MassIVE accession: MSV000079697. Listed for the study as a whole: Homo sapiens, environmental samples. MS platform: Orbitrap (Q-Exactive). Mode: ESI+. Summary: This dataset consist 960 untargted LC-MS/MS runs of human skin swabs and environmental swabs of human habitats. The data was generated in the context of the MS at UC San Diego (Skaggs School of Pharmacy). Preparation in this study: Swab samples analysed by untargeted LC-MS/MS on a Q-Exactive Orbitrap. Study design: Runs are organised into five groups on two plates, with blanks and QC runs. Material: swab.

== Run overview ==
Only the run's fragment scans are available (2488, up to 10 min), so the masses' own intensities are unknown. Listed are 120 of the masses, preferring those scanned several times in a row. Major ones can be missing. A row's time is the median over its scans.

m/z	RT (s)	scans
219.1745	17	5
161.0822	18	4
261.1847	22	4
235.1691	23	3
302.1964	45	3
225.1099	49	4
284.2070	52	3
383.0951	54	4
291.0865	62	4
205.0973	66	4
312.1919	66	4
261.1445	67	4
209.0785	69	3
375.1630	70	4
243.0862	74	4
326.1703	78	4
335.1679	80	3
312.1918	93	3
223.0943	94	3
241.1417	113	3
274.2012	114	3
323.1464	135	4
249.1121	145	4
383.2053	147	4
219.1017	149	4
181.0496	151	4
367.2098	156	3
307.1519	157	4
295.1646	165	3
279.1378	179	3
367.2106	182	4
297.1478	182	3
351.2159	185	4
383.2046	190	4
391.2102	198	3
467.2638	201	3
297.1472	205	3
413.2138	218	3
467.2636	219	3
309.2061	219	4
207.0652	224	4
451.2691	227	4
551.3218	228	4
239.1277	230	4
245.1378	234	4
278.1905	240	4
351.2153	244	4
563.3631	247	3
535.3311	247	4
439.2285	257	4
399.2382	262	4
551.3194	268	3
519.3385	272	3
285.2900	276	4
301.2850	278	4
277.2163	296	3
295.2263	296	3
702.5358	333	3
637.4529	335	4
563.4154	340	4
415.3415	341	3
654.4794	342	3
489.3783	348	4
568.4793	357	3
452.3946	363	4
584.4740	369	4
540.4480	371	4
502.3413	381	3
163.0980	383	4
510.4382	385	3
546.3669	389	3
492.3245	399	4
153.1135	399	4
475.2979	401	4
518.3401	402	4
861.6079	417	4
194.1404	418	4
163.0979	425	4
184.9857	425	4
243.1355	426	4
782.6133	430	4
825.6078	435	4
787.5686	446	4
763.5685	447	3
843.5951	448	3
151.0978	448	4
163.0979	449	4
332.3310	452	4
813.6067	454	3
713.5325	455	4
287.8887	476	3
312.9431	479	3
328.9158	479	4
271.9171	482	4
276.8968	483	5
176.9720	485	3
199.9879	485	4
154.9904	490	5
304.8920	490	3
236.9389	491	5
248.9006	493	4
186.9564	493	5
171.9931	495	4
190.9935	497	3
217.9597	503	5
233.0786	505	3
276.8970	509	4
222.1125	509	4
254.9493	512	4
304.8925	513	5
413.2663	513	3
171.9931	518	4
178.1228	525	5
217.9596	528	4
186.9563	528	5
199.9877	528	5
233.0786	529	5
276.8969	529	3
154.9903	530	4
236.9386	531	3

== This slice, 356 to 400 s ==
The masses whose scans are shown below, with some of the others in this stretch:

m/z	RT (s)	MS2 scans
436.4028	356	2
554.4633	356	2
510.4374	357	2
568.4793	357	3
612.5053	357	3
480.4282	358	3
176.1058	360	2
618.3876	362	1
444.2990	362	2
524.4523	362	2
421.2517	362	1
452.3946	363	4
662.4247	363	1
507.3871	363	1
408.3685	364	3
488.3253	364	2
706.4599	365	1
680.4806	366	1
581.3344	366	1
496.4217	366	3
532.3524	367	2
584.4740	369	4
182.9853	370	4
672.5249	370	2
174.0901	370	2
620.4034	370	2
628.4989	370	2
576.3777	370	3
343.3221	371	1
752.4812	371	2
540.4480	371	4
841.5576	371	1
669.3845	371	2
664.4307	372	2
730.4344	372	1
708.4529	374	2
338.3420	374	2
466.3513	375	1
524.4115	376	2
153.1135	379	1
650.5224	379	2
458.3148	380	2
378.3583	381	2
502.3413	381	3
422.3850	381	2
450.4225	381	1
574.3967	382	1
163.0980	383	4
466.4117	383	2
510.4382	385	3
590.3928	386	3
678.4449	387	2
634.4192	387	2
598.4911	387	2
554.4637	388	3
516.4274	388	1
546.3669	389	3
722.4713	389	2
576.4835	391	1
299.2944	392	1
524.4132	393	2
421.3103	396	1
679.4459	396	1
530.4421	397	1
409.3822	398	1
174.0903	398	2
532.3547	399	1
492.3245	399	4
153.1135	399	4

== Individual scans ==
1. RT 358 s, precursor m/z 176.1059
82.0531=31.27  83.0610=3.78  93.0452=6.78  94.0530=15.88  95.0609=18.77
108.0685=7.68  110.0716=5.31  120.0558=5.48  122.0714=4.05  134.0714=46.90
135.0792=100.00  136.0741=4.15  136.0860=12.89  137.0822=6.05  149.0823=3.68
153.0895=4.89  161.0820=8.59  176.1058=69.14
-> Fragments with one fitting formula: 134.0714 C7H8N3+. Formula: undetermined. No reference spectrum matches.

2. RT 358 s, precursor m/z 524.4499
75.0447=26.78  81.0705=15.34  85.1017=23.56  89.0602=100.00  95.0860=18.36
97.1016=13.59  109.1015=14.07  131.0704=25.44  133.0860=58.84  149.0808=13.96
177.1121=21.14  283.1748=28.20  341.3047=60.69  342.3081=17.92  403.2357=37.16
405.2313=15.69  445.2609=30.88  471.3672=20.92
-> Likely formula C28H58O7 ([M+NH4]+, ion C28H62NO7+). A better scan would help confirm this. Confidence 0.86.
Peak assignments:
  283.1748 C12H27O7+
  149.0808 C6H13O4+
  131.0704 C6H11O3+
  109.1015 C8H13+
  97.1016 C7H13+
  95.0860 C7H11+
  85.1017 C6H13+
  81.0705 C6H9+
  75.0447 C3H7O2+
Chance of each structure for C28H58O7 [M+NH4]+:
  CCCCCCCCCCOCC(C)OCC(C)OCC(C)OCC(C)OCC(C)OCC(C)O (in silico): 9%
  CCCCCCCCCCCCCCCCOCCOCCOCCOCCOCCOCCO: 4%
  CCCCCCCCCCCCCOCC(C)OCC(C)OCC(C)OCCOCCOCCO: 3%
  none of these: 84%

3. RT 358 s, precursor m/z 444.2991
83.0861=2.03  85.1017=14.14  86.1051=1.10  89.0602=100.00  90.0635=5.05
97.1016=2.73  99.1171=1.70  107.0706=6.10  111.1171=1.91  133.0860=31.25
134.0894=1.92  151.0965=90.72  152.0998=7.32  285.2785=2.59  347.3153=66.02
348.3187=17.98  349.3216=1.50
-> [M+NH4]+ of C20H42O7S; probably 2-[2-(2-tetradecoxyethoxy)ethoxy]ethyl hydrogen sulfate, CCCCCCCCCCCCCCOCCOCCOCCOS(=O)(=O)O or a near isomer. Confidence 0.72. Likely class: Organic sulfuric acids and derivatives.
Peak assignments:
  347.3153 C20H43O4+ (H3NO3S lost)
  151.0965 C6H15O4+
  133.0860 C6H13O3+
  107.0706 C4H11O3+
  89.0602 C4H9O2+
  85.1017 C6H13+

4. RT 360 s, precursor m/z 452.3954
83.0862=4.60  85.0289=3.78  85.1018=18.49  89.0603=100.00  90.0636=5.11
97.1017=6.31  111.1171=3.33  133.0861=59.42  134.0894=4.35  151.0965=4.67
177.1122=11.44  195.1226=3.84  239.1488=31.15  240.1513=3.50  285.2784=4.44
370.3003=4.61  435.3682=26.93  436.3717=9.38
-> [M+NH4]+ of C24H50O6; a weak lead is CCCCCCCCCCCCCCOCCOCCOCCOCCOCCO or something close to it. Confidence 0.54.
Peak assignments:
  435.3682 C24H51O6+ (NH3 lost)
  239.1488 C10H23O6+
  151.0965 C6H15O4+
  97.1017 C7H13+
  85.1018 C6H13+
  83.0862 C6H11+

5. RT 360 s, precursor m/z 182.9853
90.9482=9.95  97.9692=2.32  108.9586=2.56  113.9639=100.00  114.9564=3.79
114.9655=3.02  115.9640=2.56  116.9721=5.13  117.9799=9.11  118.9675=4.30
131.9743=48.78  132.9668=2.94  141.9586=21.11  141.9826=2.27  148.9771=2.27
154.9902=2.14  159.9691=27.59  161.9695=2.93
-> Likely inorganic or metal-containing ion. Confidence 0.80.

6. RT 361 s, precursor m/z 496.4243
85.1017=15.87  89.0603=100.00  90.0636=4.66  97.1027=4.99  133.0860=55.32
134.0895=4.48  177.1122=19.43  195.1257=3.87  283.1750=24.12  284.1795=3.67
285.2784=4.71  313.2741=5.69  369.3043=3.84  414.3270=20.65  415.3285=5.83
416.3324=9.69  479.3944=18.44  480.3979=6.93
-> [M+NH4]+ of C26H54O7; a weak lead is 3,6,9,12,15,18-Hexaoxadotriacontan-1-ol, CCCCCCCCCCCCCCOCCOCCOCCOCCOCCOCCO or something close to it. Confidence 0.57. Likely class: Organooxygen compounds.
Peak assignments:
  479.3944 C26H55O7+ (NH3 lost)
  283.1750 C12H27O7+
  85.1017 C6H13+

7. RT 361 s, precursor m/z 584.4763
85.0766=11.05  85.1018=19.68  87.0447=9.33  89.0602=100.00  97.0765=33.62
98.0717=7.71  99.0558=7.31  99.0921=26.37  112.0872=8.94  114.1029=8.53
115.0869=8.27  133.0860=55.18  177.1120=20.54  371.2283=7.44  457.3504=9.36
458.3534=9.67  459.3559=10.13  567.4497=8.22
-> Likely formula C30H62O9 ([M+NH4]+, ion C30H66NO9+). A better scan would help confirm this. Confidence 0.84.
Peak assignments:
  567.4497 C30H63O9+ (NH3 lost)
  371.2283 C16H35O9+
  177.1120 C8H17O4+
  133.0860 C6H13O3+
  89.0602 C4H9O2+
  87.0447 C4H7O2+
  85.1018 C6H13+
Chance of each structure for C30H62O9 [M+NH4]+:
  CCCCCCCCCCCCCCOCCOCCOCCOCCOCCOCCOCCOCCO: 37%
  none of these: 63%

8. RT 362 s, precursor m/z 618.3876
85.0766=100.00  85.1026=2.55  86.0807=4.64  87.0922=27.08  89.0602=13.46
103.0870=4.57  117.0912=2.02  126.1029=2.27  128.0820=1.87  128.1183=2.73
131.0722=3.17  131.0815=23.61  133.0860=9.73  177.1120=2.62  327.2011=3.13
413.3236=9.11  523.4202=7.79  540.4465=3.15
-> Fragments with one fitting formula: 133.0860 C6H13O3+, 131.0815 C5H11N2O2+, 89.0602 C4H9O2+, 87.0922 C4H11N2+, 85.0766 C4H9N2+. Formula: undetermined. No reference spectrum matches.

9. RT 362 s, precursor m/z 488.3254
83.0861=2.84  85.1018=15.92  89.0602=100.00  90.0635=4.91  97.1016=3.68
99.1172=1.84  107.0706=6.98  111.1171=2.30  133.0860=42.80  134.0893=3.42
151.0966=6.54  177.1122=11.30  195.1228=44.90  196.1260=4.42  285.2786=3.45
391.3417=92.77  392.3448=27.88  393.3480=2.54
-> [M+NH4]+ of C22H46O8S; probably CCCCCCCCCCCCCCOCCOCCOCCOCCOS(=O)(=O)O or a near isomer. Confidence 0.74. Likely class: Organic sulfuric acids and derivatives.
Peak assignments:
  391.3417 C22H47O5+ (H3NO3S lost)
  195.1228 C8H19O5+
  177.1122 C8H17O4+
  151.0966 C6H15O4+
  133.0860 C6H13O3+
  107.0706 C4H11O3+
  89.0602 C4H9O2+
  85.1018 C6H13+

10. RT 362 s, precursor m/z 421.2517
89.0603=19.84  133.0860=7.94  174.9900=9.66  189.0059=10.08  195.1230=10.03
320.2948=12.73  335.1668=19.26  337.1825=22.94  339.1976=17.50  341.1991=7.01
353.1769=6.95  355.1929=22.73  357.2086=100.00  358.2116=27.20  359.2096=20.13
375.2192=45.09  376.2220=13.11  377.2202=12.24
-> Fragments with one fitting formula: 133.0860 C6H13O3+, 89.0603 C4H9O2+. Commonly read as 89.0603 (polyethylene glycol unit), though other structures fit. Formula: undetermined. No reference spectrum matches.

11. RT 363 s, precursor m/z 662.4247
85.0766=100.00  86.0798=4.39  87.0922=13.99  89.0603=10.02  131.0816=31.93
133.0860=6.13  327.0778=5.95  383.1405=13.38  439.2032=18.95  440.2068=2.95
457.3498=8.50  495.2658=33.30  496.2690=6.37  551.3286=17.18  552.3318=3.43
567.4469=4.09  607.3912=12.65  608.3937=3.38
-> Fragments with one fitting formula: 133.0860 C6H13O3+, 131.0816 C5H11N2O2+, 89.0603 C4H9O2+, 87.0922 C4H11N2+, 85.0766 C4H9N2+. Formula: undetermined. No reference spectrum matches.

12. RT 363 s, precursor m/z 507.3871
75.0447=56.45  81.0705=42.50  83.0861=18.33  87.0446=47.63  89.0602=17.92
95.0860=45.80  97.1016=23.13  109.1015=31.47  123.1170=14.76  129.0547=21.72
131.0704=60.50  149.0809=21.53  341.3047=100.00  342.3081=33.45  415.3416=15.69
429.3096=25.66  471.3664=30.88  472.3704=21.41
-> [M+H]+ of C27H54O8; a weak lead is CCCCCCCCCCCCCCCCCC(=O)OCC(O)COCC(O)COCC(O)CO or something close to it. Confidence 0.51.
Peak assignments:
  471.3664 C27H51O6+ (2 H2O lost)
  415.3416 C24H47O5+ (C3H8O3 lost)
  341.3047 C21H41O3+
  149.0809 C6H13O4+
  131.0704 C6H11O3+
  129.0547 C6H9O3+
  123.1170 C9H15+
  109.1015 C8H13+
  97.1016 C7H13+
  95.0860 C7H11+
  87.0446 C4H7O2+
  83.0861 C6H11+
  81.0705 C6H9+
  75.0447 C3H7O2+
Chance of each structure for C27H54O8 [M+H]+:
  CCCCCCCCCCCCCCCCCC(=O)OCC(O)COCC(O)COCC(O)CO: 27%
  CC(C)CCCCCCCCCCCCCCC(=O)OCC(O)COCC(O)COCC(O)CO: 13%
  1,3-bis(2,3-dihydroxypropoxy)propan-2-yl octadecanoate, CCCCCCCCCCCCCCCCCC(=O)OC(COCC(O)CO)COCC(O)CO: 5%
  none of these: 55%

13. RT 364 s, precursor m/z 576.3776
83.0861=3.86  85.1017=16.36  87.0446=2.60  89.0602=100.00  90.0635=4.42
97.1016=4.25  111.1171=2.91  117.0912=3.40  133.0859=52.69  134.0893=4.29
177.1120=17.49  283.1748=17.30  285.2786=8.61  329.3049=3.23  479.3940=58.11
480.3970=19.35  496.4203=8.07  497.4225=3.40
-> [M+NH4]+ of C26H54O10S; a weak lead is CCCCCCCCCCCCCCOCCOCCOCCOCCOCCOCCOS(=O)(=O)O or something close to it. Confidence 0.54.
Peak assignments:
  479.3940 C26H55O7+ (H3NO3S lost)
  285.2786 C18H37O2+
  283.1748 C12H27O7+
  177.1120 C8H17O4+
  133.0859 C6H13O3+
  97.1016 C7H13+
  89.0602 C4H9O2+
  85.1017 C6H13+

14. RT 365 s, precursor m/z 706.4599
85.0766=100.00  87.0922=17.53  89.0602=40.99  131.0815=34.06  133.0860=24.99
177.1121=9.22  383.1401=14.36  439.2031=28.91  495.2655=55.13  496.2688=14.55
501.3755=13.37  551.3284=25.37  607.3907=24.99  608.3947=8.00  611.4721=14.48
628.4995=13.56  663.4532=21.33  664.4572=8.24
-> Neutral losses: HNCO to 663.4532. Fragments with one fitting formula: 133.0860 C6H13O3+, 131.0815 C5H11N2O2+, 89.0602 C4H9O2+, 87.0922 C4H11N2+, 85.0766 C4H9N2+. Commonly read as 133.0860 (polyethylene glycol unit), 89.0602 (polyethylene glycol unit), though other structures fit. Formula: undetermined. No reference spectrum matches.

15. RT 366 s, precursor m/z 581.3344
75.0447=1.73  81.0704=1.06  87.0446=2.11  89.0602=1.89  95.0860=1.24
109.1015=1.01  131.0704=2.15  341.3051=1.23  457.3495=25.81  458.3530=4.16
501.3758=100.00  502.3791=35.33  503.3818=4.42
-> Appears at about the same time as scan 13, and together they fit one molecule, C26H54O10S, as [M+NH4]+ there and [M+Na]+ here. [M+Na]+ of C26H54O10S; a weak lead is CCCCCCCCCCCCCCOCCOCCOCCOCCOCCOCCOS(=O)(=O)O or something close to it. Confidence 0.68.
Peak assignments:
  501.3758 C26H54NaO7+ (SO3 lost)
  457.3495 C24H50NaO6+

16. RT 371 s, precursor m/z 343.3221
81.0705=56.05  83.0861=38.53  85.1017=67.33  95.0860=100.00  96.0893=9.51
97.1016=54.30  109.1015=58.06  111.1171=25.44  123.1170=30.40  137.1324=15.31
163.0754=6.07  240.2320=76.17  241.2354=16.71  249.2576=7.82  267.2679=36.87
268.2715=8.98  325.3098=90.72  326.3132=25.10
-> Tentative composition C21H43O3+. Confidence 0.86.
Peak assignments:
  325.3098 C21H41O2+ (H2O lost)
  267.2679 C18H35O+ (C3H8O2 lost)
  249.2576 C18H33+
  137.1324 C10H17+
  123.1170 C9H15+
  111.1171 C8H15+
  109.1015 C8H13+
  97.1016 C7H13+
  95.0860 C7H11+
  85.1017 C6H13+
  83.0861 C6H11+
  81.0705 C6H9+
Chance of each structure for C21H42O3 [M+H]+:
  Propylene glycol monostearate, CCCCCCCCCCCCCCCCCC(=O)OCC(C)O: 33%
  2-hydroxybutyl heptadecanoate, CCCCCCCCCCCCCCCCC(=O)OCC(O)CC: 9%
  none of these: 58%

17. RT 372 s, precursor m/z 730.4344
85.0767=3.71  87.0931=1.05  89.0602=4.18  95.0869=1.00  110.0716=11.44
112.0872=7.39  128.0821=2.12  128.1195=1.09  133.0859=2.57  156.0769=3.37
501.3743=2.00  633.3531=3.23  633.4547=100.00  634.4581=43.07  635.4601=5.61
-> Tentative composition C32H69NNaO13S+. Another ion of the same compound would help confirm this. Confidence 0.82.
Peak assignments:
  633.4547 C32H66NaO10+ (H3NO3S lost)
  89.0602 C4H9O2+

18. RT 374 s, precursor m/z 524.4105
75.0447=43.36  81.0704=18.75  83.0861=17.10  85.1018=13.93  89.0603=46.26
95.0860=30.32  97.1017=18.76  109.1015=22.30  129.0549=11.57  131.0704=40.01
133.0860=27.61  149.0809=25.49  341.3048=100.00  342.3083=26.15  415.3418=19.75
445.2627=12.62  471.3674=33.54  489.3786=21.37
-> Fragments with one fitting formula: 133.0860 C6H13O3+, 131.0704 C6H11O3+, 129.0549 C6H9O3+, 109.1015 C8H13+, 97.1017 C7H13+, 95.0860 C7H11+, 89.0603 C4H9O2+, 85.1018 C6H13+, 83.0861 C6H11+, 81.0704 C6H9+, 75.0447 C3H7O2+. Commonly read as 133.0860 (polyethylene glycol unit), 89.0603 (polyethylene glycol unit), though other structures fit. Formula: undetermined. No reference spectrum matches.

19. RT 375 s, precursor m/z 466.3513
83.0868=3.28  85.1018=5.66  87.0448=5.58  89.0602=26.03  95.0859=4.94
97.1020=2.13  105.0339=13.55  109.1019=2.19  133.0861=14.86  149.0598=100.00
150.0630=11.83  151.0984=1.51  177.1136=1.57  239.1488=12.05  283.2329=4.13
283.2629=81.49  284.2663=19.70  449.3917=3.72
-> [M+NH4]+ of C27H44O5; probably 2-(2-hexadecanoyloxyethoxy)ethyl benzoate, CCCCCCCCCCCCCCCC(=O)OCCOCCOC(=O)c1ccccc1 or a near isomer. Confidence 0.73.
Peak assignments:
  283.2629 C18H35O2+
  149.0598 C9H9O2+
  105.0339 C7H5O+
  95.0859 C7H11+
  87.0448 C4H7O2+
  85.1018 C6H13+

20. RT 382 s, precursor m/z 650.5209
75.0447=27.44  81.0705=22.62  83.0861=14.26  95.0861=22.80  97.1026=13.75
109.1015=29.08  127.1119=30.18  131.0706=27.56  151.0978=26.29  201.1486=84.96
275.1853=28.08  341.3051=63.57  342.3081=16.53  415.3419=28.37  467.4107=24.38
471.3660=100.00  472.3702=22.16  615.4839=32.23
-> Neutral losses: H2O + NH3 to 615.4839. Fragments with one fitting formula: 131.0706 C6H11O3+, 127.1119 C8H15O+, 109.1015 C8H13+, 95.0861 C7H11+, 83.0861 C6H11+, 81.0705 C6H9+, 75.0447 C3H7O2+. Formula: undetermined. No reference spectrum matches.

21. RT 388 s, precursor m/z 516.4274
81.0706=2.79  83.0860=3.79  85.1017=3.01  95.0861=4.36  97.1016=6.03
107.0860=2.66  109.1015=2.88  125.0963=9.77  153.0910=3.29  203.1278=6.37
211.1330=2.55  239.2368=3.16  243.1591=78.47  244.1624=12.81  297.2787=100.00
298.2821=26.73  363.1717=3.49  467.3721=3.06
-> Fragments with one fitting formula: 125.0963 C8H13O+, 97.1016 C7H13+. Ranked ion formulas (unconfirmed): C29H58NO6+ 0.47. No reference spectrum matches.

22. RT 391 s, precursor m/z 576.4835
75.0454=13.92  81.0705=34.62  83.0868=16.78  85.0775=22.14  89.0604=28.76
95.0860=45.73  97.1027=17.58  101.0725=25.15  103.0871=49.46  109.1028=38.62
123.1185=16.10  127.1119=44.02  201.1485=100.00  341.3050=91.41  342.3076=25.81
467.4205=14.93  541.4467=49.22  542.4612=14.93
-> Tentative composition C32H66NO7+. Confidence 0.75.
Peak assignments:
  541.4467 C32H61O6+ (H2O + NH3 lost)
  341.3050 C21H41O3+
  201.1485 C11H21O3+
  127.1119 C8H15O+
  95.0860 C7H11+
  81.0705 C6H9+

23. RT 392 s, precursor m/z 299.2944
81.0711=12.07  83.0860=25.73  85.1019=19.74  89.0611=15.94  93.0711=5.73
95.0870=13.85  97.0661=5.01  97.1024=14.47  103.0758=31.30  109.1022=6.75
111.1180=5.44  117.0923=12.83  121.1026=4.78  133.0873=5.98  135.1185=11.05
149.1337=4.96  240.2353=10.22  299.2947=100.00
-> Tentative composition C19H39O2+. The call may need more than this one scan.

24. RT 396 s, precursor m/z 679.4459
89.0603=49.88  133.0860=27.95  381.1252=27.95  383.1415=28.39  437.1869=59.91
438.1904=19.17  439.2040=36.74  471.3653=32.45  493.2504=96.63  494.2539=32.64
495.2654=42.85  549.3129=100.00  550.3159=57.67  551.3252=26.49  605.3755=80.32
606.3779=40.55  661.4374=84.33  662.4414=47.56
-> Neutral losses: H2O to 661.4374. Fragments with one fitting formula: 89.0603 C4H9O2+. Commonly read as 89.0603 (polyethylene glycol unit), though other structures fit. Formula: undetermined. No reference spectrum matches.

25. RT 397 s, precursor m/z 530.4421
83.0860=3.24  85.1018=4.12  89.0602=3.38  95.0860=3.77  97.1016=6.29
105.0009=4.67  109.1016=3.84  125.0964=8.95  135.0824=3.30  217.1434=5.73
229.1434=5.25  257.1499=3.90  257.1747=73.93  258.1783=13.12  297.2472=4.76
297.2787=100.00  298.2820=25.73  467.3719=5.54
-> Tentative composition C30H60NO6+. Confidence 0.83.
Peak assignments:
  467.3719 C28H51O5+
  297.2787 C19H37O2+
  257.1747 C14H25O4+
  229.1434 C12H21O4+
  217.1434 C11H21O4+
  125.0964 C8H13O+
  97.1016 C7H13+
  85.1018 C6H13+

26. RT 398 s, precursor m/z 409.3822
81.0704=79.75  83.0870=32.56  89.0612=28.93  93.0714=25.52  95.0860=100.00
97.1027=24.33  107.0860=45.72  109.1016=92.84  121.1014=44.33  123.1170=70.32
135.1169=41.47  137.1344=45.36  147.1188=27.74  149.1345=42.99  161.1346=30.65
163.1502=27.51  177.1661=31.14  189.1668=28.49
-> Ranked ion formulas (unconfirmed): C30H49+ 0.59. Under C30H49+: peaks explained: 135.1169 C10H15+, 123.1170 C9H15+, 121.1014 C9H13+, 109.1016 C8H13+, 107.0860 C8H11+, 95.0860 C7H11+, 81.0704 C6H9+. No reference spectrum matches.

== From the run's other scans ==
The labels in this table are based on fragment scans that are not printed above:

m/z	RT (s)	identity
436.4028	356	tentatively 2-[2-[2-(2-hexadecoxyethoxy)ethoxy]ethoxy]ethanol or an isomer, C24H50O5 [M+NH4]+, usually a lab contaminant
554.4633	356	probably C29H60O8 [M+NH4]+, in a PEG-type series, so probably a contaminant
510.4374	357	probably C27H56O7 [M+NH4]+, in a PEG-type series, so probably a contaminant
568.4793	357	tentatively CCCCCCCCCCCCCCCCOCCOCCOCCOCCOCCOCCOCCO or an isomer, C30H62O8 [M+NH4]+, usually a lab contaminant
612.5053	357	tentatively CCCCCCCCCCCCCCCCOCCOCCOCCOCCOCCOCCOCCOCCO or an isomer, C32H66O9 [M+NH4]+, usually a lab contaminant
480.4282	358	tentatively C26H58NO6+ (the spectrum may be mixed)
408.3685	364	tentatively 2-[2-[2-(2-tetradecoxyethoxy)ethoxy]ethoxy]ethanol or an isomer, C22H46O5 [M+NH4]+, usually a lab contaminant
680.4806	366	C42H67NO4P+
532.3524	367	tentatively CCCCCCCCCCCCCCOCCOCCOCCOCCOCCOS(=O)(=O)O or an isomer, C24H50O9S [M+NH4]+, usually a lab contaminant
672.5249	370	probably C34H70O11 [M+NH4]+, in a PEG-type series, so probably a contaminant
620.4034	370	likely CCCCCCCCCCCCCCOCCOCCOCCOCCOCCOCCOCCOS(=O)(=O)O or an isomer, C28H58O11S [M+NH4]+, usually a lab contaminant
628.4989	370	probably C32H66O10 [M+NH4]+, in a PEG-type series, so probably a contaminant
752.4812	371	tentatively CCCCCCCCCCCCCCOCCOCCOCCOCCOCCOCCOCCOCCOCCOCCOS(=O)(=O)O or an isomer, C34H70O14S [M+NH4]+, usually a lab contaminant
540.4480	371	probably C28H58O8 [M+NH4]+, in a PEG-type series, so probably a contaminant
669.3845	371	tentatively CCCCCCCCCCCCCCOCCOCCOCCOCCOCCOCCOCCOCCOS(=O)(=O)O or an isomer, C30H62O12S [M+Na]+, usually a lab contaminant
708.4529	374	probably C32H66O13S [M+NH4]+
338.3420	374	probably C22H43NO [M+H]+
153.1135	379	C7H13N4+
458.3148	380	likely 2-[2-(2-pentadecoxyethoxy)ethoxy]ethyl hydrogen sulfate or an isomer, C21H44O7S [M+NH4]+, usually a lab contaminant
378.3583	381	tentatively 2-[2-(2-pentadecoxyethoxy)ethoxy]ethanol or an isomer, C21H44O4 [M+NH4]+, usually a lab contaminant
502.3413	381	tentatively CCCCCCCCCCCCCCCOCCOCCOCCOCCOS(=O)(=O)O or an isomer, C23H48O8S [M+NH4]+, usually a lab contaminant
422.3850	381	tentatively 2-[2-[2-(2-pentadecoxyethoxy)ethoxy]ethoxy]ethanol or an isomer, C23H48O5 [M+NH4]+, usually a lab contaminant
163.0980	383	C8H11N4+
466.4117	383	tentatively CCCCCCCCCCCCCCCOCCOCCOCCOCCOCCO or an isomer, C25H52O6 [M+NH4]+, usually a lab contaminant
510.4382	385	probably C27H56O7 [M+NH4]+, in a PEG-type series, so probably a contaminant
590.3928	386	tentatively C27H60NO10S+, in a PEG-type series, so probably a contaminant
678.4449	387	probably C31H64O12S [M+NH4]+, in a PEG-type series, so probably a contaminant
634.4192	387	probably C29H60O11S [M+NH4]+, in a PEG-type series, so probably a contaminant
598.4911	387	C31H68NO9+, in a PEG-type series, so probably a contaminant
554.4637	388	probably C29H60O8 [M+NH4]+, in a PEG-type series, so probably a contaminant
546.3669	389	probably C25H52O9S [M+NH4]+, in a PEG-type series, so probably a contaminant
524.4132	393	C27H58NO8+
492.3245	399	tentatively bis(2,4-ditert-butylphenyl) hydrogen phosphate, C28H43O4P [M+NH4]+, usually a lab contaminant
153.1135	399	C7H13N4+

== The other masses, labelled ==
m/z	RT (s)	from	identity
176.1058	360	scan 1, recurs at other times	unassigned (perhaps background, or a peak's tail)
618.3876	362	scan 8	unassigned
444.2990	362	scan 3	likely 2-[2-(2-tetradecoxyethoxy)ethoxy]ethyl hydrogen sulfate or an isomer, C20H42O7S [M+NH4]+, usually a lab contaminant
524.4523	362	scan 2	probably C28H58O7 [M+NH4]+
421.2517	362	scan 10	unassigned
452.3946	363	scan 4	tentatively CCCCCCCCCCCCCCOCCOCCOCCOCCOCCO or an isomer, C24H50O6 [M+NH4]+, usually a lab contaminant
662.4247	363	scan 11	unassigned
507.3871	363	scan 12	tentatively CCCCCCCCCCCCCCCCCC(=O)OCC(O)COCC(O)COCC(O)CO or an isomer, C27H54O8 [M+H]+, usually a lab contaminant
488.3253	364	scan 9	likely CCCCCCCCCCCCCCOCCOCCOCCOCCOS(=O)(=O)O or an isomer, C22H46O8S [M+NH4]+, usually a lab contaminant
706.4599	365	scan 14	unassigned
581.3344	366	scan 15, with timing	probably [M+Na]+ of the molecule that gives 576.3777 (tentatively CCCCCCCCCCCCCCOCCOCCOCCOCCOCCOCCOS(=O)(=O)O or an isomer), usually a lab contaminant
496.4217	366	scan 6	tentatively 3,6,9,12,15,18-Hexaoxadotriacontan-1-ol or an isomer, C26H54O7 [M+NH4]+, usually a lab contaminant
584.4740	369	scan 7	probably C30H62O9 [M+NH4]+, in a PEG-type series, so probably a contaminant
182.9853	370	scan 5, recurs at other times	probably an inorganic or metal-containing ion (perhaps background, or a peak's tail)
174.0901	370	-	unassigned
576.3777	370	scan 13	tentatively CCCCCCCCCCCCCCOCCOCCOCCOCCOCCOCCOS(=O)(=O)O or an isomer, C26H54O10S [M+NH4]+, usually a lab contaminant
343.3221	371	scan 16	tentatively C21H43O3+
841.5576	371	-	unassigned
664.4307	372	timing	probably [M+NH4]+ of the molecule that gives 669.3845 (C30H62O12S), usually a lab contaminant
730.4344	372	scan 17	tentatively C32H69NNaO13S+
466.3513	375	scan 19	likely 2-(2-hexadecanoyloxyethoxy)ethyl benzoate or an isomer, C27H44O5 [M+NH4]+, usually a lab contaminant
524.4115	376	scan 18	unassigned
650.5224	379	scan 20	unassigned
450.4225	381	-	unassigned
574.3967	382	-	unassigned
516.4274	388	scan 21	unassigned
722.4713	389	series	probably a PEG-type polymer or detergent, one of a series with steps of C2H4O
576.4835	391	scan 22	tentatively C32H66NO7+
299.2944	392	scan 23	tentatively C19H39O2+
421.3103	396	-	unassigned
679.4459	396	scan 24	unassigned
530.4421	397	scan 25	tentatively C30H60NO6+
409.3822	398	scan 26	unassigned
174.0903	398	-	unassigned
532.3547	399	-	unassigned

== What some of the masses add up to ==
- At 370 s, 2 masses probably come from one molecule, tentatively CCCCCCCCCCCCCCOCCOCCOCCOCCOCCOCCOS(=O)(=O)O or an isomer (C26H54O10S), usually a lab contaminant: 576.3777 [M+NH4]+ and 581.3344 [M+Na]+.
- At 371 s, 2 masses probably come from one molecule, tentatively CCCCCCCCCCCCCCOCCOCCOCCOCCOCCOCCOCCOCCOS(=O)(=O)O or an isomer (C30H62O12S), usually a lab contaminant: 669.3845 [M+Na]+ and 664.4307 [M+NH4]+.